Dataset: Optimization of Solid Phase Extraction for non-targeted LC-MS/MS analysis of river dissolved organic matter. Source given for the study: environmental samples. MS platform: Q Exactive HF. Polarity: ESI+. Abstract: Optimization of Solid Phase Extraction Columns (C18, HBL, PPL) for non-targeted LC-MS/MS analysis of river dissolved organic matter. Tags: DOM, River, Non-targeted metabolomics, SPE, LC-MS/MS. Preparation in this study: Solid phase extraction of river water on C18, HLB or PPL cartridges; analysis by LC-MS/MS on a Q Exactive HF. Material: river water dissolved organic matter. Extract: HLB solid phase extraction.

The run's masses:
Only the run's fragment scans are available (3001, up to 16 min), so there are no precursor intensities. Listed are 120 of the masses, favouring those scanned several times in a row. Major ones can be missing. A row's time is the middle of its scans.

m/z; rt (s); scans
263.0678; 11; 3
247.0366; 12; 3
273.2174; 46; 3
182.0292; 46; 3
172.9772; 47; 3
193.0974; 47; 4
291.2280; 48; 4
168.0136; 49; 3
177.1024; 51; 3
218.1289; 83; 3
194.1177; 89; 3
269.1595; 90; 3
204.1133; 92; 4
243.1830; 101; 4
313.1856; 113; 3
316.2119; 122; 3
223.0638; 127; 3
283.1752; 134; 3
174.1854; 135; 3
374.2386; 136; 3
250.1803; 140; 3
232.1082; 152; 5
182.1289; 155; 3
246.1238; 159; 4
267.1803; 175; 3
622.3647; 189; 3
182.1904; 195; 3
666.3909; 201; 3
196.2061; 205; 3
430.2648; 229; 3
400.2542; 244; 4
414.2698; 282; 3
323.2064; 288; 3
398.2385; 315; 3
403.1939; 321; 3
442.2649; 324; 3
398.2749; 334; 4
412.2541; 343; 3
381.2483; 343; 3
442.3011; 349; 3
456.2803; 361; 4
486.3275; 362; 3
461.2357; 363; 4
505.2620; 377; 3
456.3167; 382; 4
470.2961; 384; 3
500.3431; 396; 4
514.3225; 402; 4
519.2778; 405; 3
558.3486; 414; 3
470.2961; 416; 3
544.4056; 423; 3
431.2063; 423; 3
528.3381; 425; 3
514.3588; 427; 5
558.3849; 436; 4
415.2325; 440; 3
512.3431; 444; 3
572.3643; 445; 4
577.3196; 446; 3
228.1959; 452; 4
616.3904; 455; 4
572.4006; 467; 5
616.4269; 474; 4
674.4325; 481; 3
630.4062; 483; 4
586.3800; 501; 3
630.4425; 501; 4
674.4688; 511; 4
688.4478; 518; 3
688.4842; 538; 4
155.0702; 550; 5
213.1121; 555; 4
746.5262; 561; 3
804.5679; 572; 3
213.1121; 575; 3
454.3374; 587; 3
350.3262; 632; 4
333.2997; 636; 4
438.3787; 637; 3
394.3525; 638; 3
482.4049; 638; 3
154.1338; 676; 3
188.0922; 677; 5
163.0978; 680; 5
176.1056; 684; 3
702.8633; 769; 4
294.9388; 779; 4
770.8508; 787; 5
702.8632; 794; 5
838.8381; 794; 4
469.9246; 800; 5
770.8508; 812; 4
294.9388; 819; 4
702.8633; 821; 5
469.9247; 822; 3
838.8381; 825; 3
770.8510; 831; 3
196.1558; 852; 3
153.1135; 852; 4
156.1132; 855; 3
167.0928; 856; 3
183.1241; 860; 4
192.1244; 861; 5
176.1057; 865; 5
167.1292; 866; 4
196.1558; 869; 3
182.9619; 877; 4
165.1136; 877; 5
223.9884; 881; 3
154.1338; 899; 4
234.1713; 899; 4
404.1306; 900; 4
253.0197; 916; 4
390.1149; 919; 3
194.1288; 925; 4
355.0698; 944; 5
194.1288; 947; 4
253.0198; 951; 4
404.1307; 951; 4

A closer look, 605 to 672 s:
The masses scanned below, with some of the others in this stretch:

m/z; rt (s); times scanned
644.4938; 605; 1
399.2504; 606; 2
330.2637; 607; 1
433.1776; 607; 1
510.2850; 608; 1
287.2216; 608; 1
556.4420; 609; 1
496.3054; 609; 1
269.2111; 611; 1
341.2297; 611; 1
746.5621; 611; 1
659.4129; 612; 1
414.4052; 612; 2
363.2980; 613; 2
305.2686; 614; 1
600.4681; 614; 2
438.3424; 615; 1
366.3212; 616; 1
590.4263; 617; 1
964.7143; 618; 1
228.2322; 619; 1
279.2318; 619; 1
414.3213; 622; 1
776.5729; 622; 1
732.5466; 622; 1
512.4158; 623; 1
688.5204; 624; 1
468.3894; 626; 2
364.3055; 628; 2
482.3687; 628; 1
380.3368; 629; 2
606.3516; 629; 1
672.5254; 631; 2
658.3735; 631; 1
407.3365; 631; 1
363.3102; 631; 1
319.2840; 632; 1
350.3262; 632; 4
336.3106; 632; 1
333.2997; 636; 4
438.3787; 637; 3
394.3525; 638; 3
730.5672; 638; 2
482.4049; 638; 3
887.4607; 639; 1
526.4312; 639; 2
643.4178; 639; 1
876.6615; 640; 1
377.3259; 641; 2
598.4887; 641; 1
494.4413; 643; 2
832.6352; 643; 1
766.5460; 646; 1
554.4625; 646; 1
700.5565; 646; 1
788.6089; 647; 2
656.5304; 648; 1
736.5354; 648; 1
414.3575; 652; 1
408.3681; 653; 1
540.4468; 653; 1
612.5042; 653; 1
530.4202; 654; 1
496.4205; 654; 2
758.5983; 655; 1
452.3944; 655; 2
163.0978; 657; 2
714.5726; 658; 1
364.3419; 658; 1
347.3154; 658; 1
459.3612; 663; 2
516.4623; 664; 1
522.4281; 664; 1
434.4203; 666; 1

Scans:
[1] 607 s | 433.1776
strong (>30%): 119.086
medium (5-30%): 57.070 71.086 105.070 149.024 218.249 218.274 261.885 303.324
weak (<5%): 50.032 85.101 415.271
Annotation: Low-mass fragments fit 119.086 C9H11+, 105.070 C8H9+, 71.086 C5H11+, 57.070 C4H9+. Ranked ion formulas (unconfirmed): C23H30O6P+, score 0.32.

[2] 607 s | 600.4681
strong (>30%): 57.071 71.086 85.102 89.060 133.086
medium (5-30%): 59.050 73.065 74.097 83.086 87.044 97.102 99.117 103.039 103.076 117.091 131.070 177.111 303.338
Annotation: Tentatively CCCCCCCCCCOCC(C)OCC(C)OCCOCCOCCOCCOCCOCCOCCO or a related isomer (C30H62O10, [M+NH4]+). (p = 0.64).
Annotated peaks:
57.071: C4H9+
59.050: C3H7O+
71.086: C5H11+
73.065: C4H9O+
83.086: C6H11+
85.102: C6H13+
87.044: C4H7O2+
89.060: C4H9O2+
97.102: C7H13+
99.117: C7H15+
103.039: C4H7O3+
103.076: C5H11O2+
117.091: C6H13O2+
131.070: C6H11O3+
133.086: C6H13O3+

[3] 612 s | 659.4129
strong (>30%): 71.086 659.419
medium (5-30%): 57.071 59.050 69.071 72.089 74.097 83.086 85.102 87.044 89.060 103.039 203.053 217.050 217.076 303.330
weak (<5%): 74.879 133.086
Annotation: Low-mass fragments fit 133.086 C6H13O3+, 103.039 C4H7O3+, 89.060 C4H9O2+, 87.044 C4H7O2+, 85.102 C6H13+, 83.086 C6H11+, 74.097 C4H12N+, 71.086 C5H11+. Commonly read as 89.060 (polyethylene glycol unit), though other structures fit.

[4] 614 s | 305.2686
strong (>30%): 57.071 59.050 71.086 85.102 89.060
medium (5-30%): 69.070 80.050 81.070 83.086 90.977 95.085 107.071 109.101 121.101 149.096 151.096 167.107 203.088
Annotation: Tentatively 2-[2-(2-undecoxyethoxy)ethoxy]ethanol, CCCCCCCCCCCOCCOCCOCCO or a related isomer (C17H36O4, [M+H]+). (p = 0.61).
Annotated peaks:
57.071: C4H9+
59.050: C3H7O+
69.070: C5H9+
71.086: C5H11+
81.070: C6H9+
83.086: C6H11+
85.102: C6H13+
95.085: C7H11+
107.071: C4H11O3+
109.101: C8H13+
121.101: C9H13+
151.096: C6H15O4+

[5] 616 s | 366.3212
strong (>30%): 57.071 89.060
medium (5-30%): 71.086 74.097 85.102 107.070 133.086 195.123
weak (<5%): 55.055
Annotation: Tentatively 2-[2-[2-(2-undecoxyethoxy)ethoxy]ethoxy]ethanol, CCCCCCCCCCCOCCOCCOCCOCCO or a related isomer (C19H40O5, [M+NH4]+). (p = 0.68).
Annotated peaks:
55.055: C4H7+
57.071: C4H9+
71.086: C5H11+
85.102: C6H13+
107.070: C4H11O3+
195.123: C8H19O5+

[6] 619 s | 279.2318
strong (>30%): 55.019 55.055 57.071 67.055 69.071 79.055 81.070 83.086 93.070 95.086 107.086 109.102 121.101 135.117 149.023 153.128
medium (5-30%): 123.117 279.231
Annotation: A weak lead: FA 18:2;O, C18H32O3, [M+H-H2O]+. (p = 0.53).
Annotated peaks:
55.019: C3H3O+
55.055: C4H7+
57.071: C4H9+
67.055: C5H7+
69.071: C5H9+
79.055: C6H7+
81.070: C6H9+
83.086: C6H11+
93.070: C7H9+
95.086: C7H11+
107.086: C8H11+
109.102: C8H13+
121.101: C9H13+
123.117: C9H15+
135.117: C10H15+
153.128: C10H17O+
279.231: precursor

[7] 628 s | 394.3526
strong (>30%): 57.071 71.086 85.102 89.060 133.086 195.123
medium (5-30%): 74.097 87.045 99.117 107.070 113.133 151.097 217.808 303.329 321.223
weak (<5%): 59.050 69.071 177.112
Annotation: Ion C21H48NO5+, likely [M+NH4]+ of C21H44O5; structure open. (p = 0.96). Class: Organooxygen compounds.
Annotated peaks:
57.071: C4H9+
59.050: C3H7O+
69.071: C5H9+
71.086: C5H11+
85.102: C6H13+
87.045: C4H7O2+
99.117: C7H15+
107.070: C4H11O3+
113.133: C8H17+
151.097: C6H15O4+
195.123: C8H19O5+

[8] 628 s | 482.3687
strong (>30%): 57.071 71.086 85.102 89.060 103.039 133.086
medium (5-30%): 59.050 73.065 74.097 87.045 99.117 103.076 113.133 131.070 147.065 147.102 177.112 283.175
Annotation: Ion C24H52NO8+, likely [M+NH4]+ of C24H48O8; structure open. (p = 0.98).
Annotated peaks:
57.071: C4H9+
59.050: C3H7O+
71.086: C5H11+
73.065: C4H9O+
85.102: C6H13+
87.045: C4H7O2+
89.060: C4H9O2+
99.117: C7H15+
103.039: C4H7O3+
103.076: C5H11O2+
113.133: C8H17+
131.070: C6H11O3+
133.086: C6H13O3+
147.065: C6H11O4+
147.102: C7H15O3+
177.112: C8H17O4+
Ranked candidates for C24H48O8 [M+NH4]+:
0.24 3,6,9,12,15,18-Hexaoxatriacontanoic acid, CCCCCCCCCCCCOCCOCCOCCOCCOCCOCC(=O)O
0.07 CCCCCCCCOCCOCCOCCOCCOCCOCC(=O)OC(C)(C)C
0.69 something else

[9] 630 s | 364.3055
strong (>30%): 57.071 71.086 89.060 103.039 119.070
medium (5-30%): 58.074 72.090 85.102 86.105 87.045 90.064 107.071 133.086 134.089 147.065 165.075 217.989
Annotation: Ion C19H42NO5+, likely [M+NH4]+ of C19H38O5; structure open. (p = 0.93).
Annotated peaks:
57.071: C4H9+
71.086: C5H11+
85.102: C6H13+
87.045: C4H7O2+
103.039: C4H7O3+
107.071: C4H11O3+
119.070: C5H11O3+
147.065: C6H11O4+
165.075: C6H13O5+
Ranked candidates for C19H38O5 [M+NH4]+:
0.36 2-[2-(2-tridecoxyethoxy)ethoxy]acetic acid, CCCCCCCCCCCCCOCCOCCOCC(=O)O
0.64 something else

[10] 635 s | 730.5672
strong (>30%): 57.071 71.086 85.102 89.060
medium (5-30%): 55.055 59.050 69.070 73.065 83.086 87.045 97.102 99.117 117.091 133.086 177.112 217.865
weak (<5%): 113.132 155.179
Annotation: Ion C37H80NO12+, likely [M+NH4]+ of C37H76O12; structure open. (p = 0.97).
Annotated peaks:
55.055: C4H7+
57.071: C4H9+
59.050: C3H7O+
69.070: C5H9+
71.086: C5H11+
73.065: C4H9O+
83.086: C6H11+
85.102: C6H13+
87.045: C4H7O2+
89.060: C4H9O2+
97.102: C7H13+
99.117: C7H15+
113.132: C8H17+
117.091: C6H13O2+
133.086: C6H13O3+
155.179: C11H23+
177.112: C8H17O4+
Ranked candidates for C37H76O12 [M+NH4]+:
0.12 CCCCCCCCCCCCOCC(C)OCC(C)OCC(C)OCCOCCOCCOCCOCCOCCOCCOCCO (in silico)
0.06 CCCCCCCCCCCCCCCOCCOCCOCCOCCOCCOCCOCCOCCOCCOCCOCCO
0.82 something else

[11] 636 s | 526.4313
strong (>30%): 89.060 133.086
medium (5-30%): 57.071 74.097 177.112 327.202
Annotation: Ion C27H60NO8+, likely [M+NH4]+ of C27H56O8; structure open. (p = 0.98). Class: Organooxygen compounds.
Annotated peaks:
57.071: C4H9+
327.202: C14H31O8+
Ranked candidates for C27H56O8 [M+NH4]+:
0.19 CCCCCCCCCCCCCOCCOCCOCCOCCOCCOCCOCCO
0.10 CCCCCCCCCCCC(C)OCCOCCOCCOCCOCCOCCOCCO (in silico)
0.71 something else

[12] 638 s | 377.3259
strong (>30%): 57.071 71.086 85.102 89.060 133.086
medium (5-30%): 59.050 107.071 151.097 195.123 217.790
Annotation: Appears at about the same time as scan 7, and together they fit one molecule, C21H44O5, as [M+NH4]+ there and [M+H]+ here. Tentatively 2-[2-[2-(2-tridecoxyethoxy)ethoxy]ethoxy]ethanol, CCCCCCCCCCCCCOCCOCCOCCOCCO or a related isomer (C21H44O5, [M+H]+). (p = 0.58).
Annotated peaks:
57.071: C4H9+
59.050: C3H7O+
71.086: C5H11+
85.102: C6H13+
107.071: C4H11O3+
151.097: C6H15O4+
195.123: C8H19O5+

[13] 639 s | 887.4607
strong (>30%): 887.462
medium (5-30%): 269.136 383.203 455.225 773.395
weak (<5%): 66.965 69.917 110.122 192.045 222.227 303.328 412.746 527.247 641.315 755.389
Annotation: The ion is C42H72NaO18+. (p = 0.98).
Annotated peaks:
269.136: C12H22NaO5+
455.225: C21H36NaO9+
527.247: C24H40NaO11+
641.315: C30H50NaO13+
887.462: precursor

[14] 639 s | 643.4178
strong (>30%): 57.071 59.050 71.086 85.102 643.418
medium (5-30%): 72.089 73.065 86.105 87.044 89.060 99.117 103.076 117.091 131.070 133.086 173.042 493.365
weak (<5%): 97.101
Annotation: Low-mass fragments fit 133.086 C6H13O3+, 131.070 C6H11O3+, 117.091 C6H13O2+, 103.076 C5H11O2+, 99.117 C7H15+, 97.101 C7H13+, 89.060 C4H9O2+, 87.044 C4H7O2+, 85.102 C6H13+, 71.086 C5H11+. Commonly read as 89.060 (polyethylene glycol unit), though other structures fit.

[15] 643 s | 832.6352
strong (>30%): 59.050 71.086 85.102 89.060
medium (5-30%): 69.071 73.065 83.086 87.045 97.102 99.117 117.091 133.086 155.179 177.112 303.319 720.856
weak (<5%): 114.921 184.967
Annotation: Ion C42H90NO14+, likely [M+NH4]+ of C42H86O14; structure open. (p = 0.96).
Annotated peaks:
59.050: C3H7O+
69.071: C5H9+
71.086: C5H11+
73.065: C4H9O+
83.086: C6H11+
85.102: C6H13+
87.045: C4H7O2+
89.060: C4H9O2+
97.102: C7H13+
99.117: C7H15+
117.091: C6H13O2+
133.086: C6H13O3+
155.179: C11H23+
177.112: C8H17O4+
Ranked candidates for C42H86O14 [M+NH4]+:
0.16 CCCCCCCCCCCCOCC(C)OCC(C)OCC(C)OCC(C)OCCOCCOCCOCCOCCOCCOCCOCCOCCO (in silico)
0.06 CCCCCCCCCCCCCCCCOCCOCCOCCOCCOCCOCCOCCOCCOCCOCCOCCOCCOCCO
0.78 something else

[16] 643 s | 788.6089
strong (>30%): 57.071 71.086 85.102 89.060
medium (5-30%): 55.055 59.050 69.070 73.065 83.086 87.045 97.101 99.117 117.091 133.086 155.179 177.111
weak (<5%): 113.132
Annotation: Ion C40H86NO13+, likely [M+NH4]+ of C40H82O13; structure open. (p = 0.94).
Annotated peaks:
55.055: C4H7+
57.071: C4H9+
59.050: C3H7O+
69.070: C5H9+
71.086: C5H11+
73.065: C4H9O+
83.086: C6H11+
85.102: C6H13+
87.045: C4H7O2+
89.060: C4H9O2+
97.101: C7H13+
99.117: C7H15+
113.132: C8H17+
117.091: C6H13O2+
133.086: C6H13O3+
155.179: C11H23+
177.111: C8H17O4+
Ranked candidates for C40H82O13 [M+NH4]+:
0.17 CCCCCCCCCCCCOCC(C)OCC(C)OCC(C)OCC(C)OCCOCCOCCOCCOCCOCCOCCOCCO (in silico)
0.03 CCCCCCCCCCCCCCCCOCCOCCOCCOCCOCCOCCOCCOCCOCCOCCOCCOCCO
0.80 something else

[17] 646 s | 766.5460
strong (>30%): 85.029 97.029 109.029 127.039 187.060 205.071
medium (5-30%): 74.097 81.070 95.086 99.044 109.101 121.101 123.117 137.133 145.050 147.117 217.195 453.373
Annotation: Low-mass fragments fit 145.050 C6H9O4+, 137.133 C10H17+, 127.039 C6H7O3+, 123.117 C9H15+, 121.101 C9H13+, 109.101 C8H13+, 109.029 C6H5O2+, 99.044 C5H7O2+, 97.029 C5H5O2+, 85.029 C4H5O2+, 81.070 C6H9+.

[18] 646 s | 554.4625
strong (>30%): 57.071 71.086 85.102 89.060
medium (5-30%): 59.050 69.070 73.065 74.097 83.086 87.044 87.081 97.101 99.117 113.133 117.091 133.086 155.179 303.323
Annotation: The ion is C29H64NO8+. (p = 0.99).
Annotated peaks:
57.071: C4H9+
59.050: C3H7O+
69.070: C5H9+
71.086: C5H11+
73.065: C4H9O+
83.086: C6H11+
85.102: C6H13+
87.044: C4H7O2+
87.081: C5H11O+
97.101: C7H13+
99.117: C7H15+
113.133: C8H17+
117.091: C6H13O2+
155.179: C11H23+

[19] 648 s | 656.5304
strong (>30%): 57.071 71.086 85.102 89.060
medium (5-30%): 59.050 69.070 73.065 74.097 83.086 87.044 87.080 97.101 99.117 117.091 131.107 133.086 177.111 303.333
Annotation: Ion C34H74NO10+, likely [M+NH4]+ of C34H70O10; structure open. (p = 0.97).
Annotated peaks:
57.071: C4H9+
59.050: C3H7O+
69.070: C5H9+
71.086: C5H11+
73.065: C4H9O+
83.086: C6H11+
85.102: C6H13+
87.044: C4H7O2+
87.080: C5H11O+
97.101: C7H13+
99.117: C7H15+
117.091: C6H13O2+
131.107: C7H15O2+
Ranked candidates for C34H70O10 [M+NH4]+:
0.26 CCCCCCCCCCCCOCC(C)OCC(C)OCC(C)OCC(C)OCCOCCOCCOCCOCCO
0.06 CCCCCCCCCCCCCOCC(C)OCC(C)OCC(C)OCCOCCOCCOCCOCCOCCO
0.68 something else

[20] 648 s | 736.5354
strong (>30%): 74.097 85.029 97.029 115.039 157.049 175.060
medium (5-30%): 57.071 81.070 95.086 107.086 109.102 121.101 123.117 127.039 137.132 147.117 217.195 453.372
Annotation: Low-mass fragments fit 157.049 C7H9O4+, 147.117 C11H15+, 137.132 C10H17+, 127.039 C6H7O3+, 123.117 C9H15+, 121.101 C9H13+, 115.039 C5H7O3+, 109.102 C8H13+, 107.086 C8H11+, 97.029 C5H5O2+, 95.086 C7H11+, 85.029 C4H5O2+, 81.070 C6H9+, 74.097 C4H12N+.

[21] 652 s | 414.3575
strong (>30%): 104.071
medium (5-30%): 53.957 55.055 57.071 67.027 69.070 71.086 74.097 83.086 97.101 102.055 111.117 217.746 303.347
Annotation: The ion is C24H48NO4+. (p = 0.99).
Annotated peaks:
55.055: C4H7+
57.071: C4H9+
69.070: C5H9+
71.086: C5H11+
74.097: C4H12N+
83.086: C6H11+
97.101: C7H13+
102.055: C4H8NO2+
104.071: C4H10NO2+
111.117: C8H15+

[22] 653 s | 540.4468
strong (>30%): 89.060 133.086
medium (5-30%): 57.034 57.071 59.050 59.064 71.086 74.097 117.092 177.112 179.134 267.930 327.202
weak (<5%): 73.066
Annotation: The ion is C28H62NO8+. (p = 0.98).
Annotated peaks:
57.034: C3H5O+
57.071: C4H9+
59.050: C3H7O+
71.086: C5H11+
73.066: C4H9O+
117.092: C6H13O2+
327.202: C14H31O8+

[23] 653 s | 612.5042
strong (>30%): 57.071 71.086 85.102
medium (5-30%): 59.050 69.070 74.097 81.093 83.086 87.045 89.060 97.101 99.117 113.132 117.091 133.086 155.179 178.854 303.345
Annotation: Tentatively CCCCCCCCCCCCOCC(C)OCC(C)OCC(C)OCC(C)OCCOCCOCCOCCO or a related isomer (C32H66O9, [M+NH4]+). (p = 0.56). Class: Organooxygen compounds.
Annotated peaks:
57.071: C4H9+
59.050: C3H7O+
69.070: C5H9+
71.086: C5H11+
83.086: C6H11+
85.102: C6H13+
87.045: C4H7O2+
97.101: C7H13+
99.117: C7H15+
113.132: C8H17+
117.091: C6H13O2+
155.179: C11H23+

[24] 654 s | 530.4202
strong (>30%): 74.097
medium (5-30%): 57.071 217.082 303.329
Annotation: Tentative composition C33H56NO4+. (p = 0.83).
Annotated peaks:
57.071: C4H9+
74.097: C4H12N+

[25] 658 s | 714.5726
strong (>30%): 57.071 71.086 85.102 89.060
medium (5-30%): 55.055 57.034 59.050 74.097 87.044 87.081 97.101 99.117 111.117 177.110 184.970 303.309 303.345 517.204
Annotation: Ion C37H80NO11+, likely [M+NH4]+ of C37H76O11; structure open. (p = 0.96).
Annotated peaks:
55.055: C4H7+
57.034: C3H5O+
57.071: C4H9+
59.050: C3H7O+
71.086: C5H11+
85.102: C6H13+
87.044: C4H7O2+
87.081: C5H11O+
97.101: C7H13+
99.117: C7H15+
111.117: C8H15+

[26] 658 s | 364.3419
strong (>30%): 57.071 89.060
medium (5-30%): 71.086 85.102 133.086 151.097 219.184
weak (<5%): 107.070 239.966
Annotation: Tentatively 2-[2-(2-tetradecoxyethoxy)ethoxy]ethanol, CCCCCCCCCCCCCCOCCOCCOCCO or a related isomer (C20H42O4, [M+NH4]+). (p = 0.61).
Annotated peaks:
57.071: C4H9+
71.086: C5H11+
85.102: C6H13+
107.070: C4H11O3+
151.097: C6H15O4+

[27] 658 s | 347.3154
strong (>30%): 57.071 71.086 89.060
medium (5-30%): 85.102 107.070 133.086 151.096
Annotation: Appears at about the same time as scan 26, and the two masses fit one molecule, C20H42O4, as [M+NH4]+ there and [M+H]+ here. [M+H]+ of C20H42O4; probably 2-[2-(2-tetradecoxyethoxy)ethoxy]ethanol, CCCCCCCCCCCCCCOCCOCCOCCO or a near isomer. (p = 0.71).
Annotated peaks:
57.071: C4H9+
71.086: C5H11+
85.102: C6H13+
107.070: C4H11O3+
151.096: C6H15O4+

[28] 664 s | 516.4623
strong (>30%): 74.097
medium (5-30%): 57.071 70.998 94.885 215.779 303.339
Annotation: Tentative composition C30H62NO5+. (p = 0.83).
Annotated peaks:
57.071: C4H9+
74.097: C4H12N+

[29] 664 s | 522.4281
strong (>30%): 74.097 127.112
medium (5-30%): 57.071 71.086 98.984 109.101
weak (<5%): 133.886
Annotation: Low-mass fragments fit 127.112 C8H15O+, 109.101 C8H13+, 74.097 C4H12N+, 71.086 C5H11+. Ranked ion formulas (unconfirmed): C28H61NO5P+, score 0.36.

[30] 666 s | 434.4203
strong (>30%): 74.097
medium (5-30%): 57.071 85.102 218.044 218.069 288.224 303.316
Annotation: Low-mass fragments fit 85.102 C6H13+, 74.097 C4H12N+.

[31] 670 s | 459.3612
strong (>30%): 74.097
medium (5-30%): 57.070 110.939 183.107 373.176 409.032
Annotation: Low-mass fragments fit 74.097 C4H12N+, 57.070 C4H9+. Ranked ion formulas (unconfirmed): C25H51N2O3S+, score 0.13.

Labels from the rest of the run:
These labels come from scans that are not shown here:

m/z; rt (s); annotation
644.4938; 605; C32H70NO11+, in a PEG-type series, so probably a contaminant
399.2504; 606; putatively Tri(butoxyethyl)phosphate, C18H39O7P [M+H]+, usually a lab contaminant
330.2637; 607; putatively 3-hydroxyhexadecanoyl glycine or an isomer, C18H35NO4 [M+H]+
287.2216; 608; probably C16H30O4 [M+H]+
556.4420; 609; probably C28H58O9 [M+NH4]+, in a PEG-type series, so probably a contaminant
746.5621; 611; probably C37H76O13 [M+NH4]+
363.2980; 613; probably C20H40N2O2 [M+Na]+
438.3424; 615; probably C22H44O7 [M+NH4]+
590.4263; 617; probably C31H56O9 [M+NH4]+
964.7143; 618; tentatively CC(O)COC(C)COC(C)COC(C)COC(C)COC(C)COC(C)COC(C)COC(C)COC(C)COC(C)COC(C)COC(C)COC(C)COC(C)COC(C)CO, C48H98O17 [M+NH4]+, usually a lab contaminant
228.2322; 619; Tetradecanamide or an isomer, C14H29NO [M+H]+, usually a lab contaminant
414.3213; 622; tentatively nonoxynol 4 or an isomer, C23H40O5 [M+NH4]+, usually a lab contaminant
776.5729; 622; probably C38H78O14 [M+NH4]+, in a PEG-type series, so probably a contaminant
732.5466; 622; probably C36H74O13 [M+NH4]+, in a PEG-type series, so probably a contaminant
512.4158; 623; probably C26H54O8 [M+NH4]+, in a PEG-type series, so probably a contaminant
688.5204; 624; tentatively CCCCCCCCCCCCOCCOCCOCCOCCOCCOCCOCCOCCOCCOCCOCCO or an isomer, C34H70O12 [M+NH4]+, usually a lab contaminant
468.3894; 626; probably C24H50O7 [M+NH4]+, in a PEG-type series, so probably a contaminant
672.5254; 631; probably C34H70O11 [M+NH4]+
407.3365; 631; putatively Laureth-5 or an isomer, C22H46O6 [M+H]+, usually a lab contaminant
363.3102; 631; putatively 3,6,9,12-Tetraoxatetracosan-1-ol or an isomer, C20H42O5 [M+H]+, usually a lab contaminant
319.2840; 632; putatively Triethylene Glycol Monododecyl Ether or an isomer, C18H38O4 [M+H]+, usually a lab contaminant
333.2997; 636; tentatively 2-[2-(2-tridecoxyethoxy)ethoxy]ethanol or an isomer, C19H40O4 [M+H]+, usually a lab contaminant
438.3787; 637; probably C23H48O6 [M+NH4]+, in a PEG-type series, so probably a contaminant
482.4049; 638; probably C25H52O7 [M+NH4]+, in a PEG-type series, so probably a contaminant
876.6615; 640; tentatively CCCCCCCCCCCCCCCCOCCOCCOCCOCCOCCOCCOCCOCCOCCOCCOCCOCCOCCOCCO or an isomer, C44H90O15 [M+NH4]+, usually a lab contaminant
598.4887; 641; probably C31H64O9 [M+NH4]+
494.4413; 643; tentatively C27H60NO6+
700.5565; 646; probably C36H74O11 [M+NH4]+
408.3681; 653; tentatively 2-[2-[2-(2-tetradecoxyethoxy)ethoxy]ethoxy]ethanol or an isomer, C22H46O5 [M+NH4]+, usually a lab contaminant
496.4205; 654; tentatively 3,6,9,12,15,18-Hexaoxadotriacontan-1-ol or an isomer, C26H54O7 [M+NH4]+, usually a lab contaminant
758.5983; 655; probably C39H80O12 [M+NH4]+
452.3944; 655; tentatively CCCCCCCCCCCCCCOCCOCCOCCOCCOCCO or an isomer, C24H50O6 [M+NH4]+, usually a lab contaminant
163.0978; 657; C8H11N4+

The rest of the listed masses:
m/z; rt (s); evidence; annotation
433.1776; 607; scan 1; unknown
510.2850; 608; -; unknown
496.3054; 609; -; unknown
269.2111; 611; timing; probably [M+H-H2O]+ of the molecule that gives 287.2216 (C16H30O4)
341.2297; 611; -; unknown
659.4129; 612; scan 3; unknown
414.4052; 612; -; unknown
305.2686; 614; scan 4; tentatively 2-[2-(2-undecoxyethoxy)ethoxy]ethanol or an isomer, C17H36O4 [M+H]+, usually a lab contaminant
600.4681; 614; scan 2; tentatively CCCCCCCCCCOCC(C)OCC(C)OCCOCCOCCOCCOCCOCCOCCO or an isomer, C30H62O10 [M+NH4]+, usually a lab contaminant
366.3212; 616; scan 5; tentatively 2-[2-[2-(2-undecoxyethoxy)ethoxy]ethoxy]ethanol or an isomer, C19H40O5 [M+NH4]+, usually a lab contaminant
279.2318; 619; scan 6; tentatively FA 18:2;O, C18H32O3 [M+H-H2O]+
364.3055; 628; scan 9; probably C19H38O5 [M+NH4]+
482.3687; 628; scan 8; probably C24H48O8 [M+NH4]+
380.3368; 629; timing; probably [M+NH4]+ of the molecule that gives 363.3102 (putatively 3,6,9,12-Tetraoxatetracosan-1-ol or an isomer), usually a lab contaminant
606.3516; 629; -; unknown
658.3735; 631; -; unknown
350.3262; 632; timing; probably [M+NH4]+ of the molecule that gives 333.2997 (tentatively 2-[2-(2-tridecoxyethoxy)ethoxy]ethanol or an isomer), usually a lab contaminant
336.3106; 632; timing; probably [M+NH4]+ of the molecule that gives 319.2840 (putatively Triethylene Glycol Monododecyl Ether or an isomer), usually a lab contaminant
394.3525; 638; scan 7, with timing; probably [M+NH4]+ of the molecule that gives 377.3259 (C21H44O5), usually a lab contaminant
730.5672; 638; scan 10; probably C37H76O12 [M+NH4]+
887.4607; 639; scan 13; C42H72NaO18+
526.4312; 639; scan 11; probably C27H56O8 [M+NH4]+, in a PEG-type series, so probably a contaminant
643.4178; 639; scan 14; unknown
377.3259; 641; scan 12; tentatively 2-[2-[2-(2-tridecoxyethoxy)ethoxy]ethoxy]ethanol or an isomer, C21H44O5 [M+H]+, usually a lab contaminant
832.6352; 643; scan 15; probably C42H86O14 [M+NH4]+
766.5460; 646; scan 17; unknown
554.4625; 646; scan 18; C29H64NO8+
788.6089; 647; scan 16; probably C40H82O13 [M+NH4]+
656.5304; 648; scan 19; probably C34H70O10 [M+NH4]+
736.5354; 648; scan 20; unknown
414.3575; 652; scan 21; C24H48NO4+
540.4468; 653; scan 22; C28H62NO8+, in a PEG-type series, so probably a contaminant
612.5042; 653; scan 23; tentatively CCCCCCCCCCCCOCC(C)OCC(C)OCC(C)OCC(C)OCCOCCOCCOCCO or an isomer, C32H66O9 [M+NH4]+, usually a lab contaminant
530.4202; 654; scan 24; tentatively C33H56NO4+
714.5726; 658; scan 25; probably C37H76O11 [M+NH4]+
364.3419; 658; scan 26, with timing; probably [M+NH4]+ of the molecule that gives 347.3154 (likely 2-[2-(2-tetradecoxyethoxy)ethoxy]ethanol or an isomer), usually a lab contaminant
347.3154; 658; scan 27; likely 2-[2-(2-tetradecoxyethoxy)ethoxy]ethanol or an isomer, C20H42O4 [M+H]+, usually a lab contaminant
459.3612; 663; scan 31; unknown
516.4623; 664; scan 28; tentatively C30H62NO5+
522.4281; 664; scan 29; unknown
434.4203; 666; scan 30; unknown

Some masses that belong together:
- At 608 s, 2 masses probably come from one molecule, C16H30O4: 287.2216 [M+H]+ and 269.2111 [M+H-H2O]+.
- At 631 s, 2 masses probably come from one molecule, putatively 3,6,9,12-Tetraoxatetracosan-1-ol or an isomer (C20H42O5), usually a lab contaminant: 363.3102 [M+H]+ and 380.3368 [M+NH4]+.
- At 632 s, 2 masses probably come from one molecule, putatively Triethylene Glycol Monododecyl Ether or an isomer (C18H38O4), usually a lab contaminant: 319.2840 [M+H]+ and 336.3106 [M+NH4]+.
- At 636 s, 2 masses probably come from one molecule, tentatively 2-[2-(2-tridecoxyethoxy)ethoxy]ethanol or an isomer (C19H40O4), usually a lab contaminant: 333.2997 [M+H]+ and 350.3262 [M+NH4]+.
- At 641 s, 2 masses probably come from one molecule, tentatively 2-[2-[2-(2-tridecoxyethoxy)ethoxy]ethoxy]ethanol or an isomer (C21H44O5), usually a lab contaminant: 377.3259 [M+H]+ and 394.3525 [M+NH4]+.
- At 658 s, 2 masses probably come from one molecule, likely 2-[2-(2-tetradecoxyethoxy)ethoxy]ethanol or an isomer (C20H42O4), usually a lab contaminant: 347.3154 [M+H]+ and 364.3419 [M+NH4]+.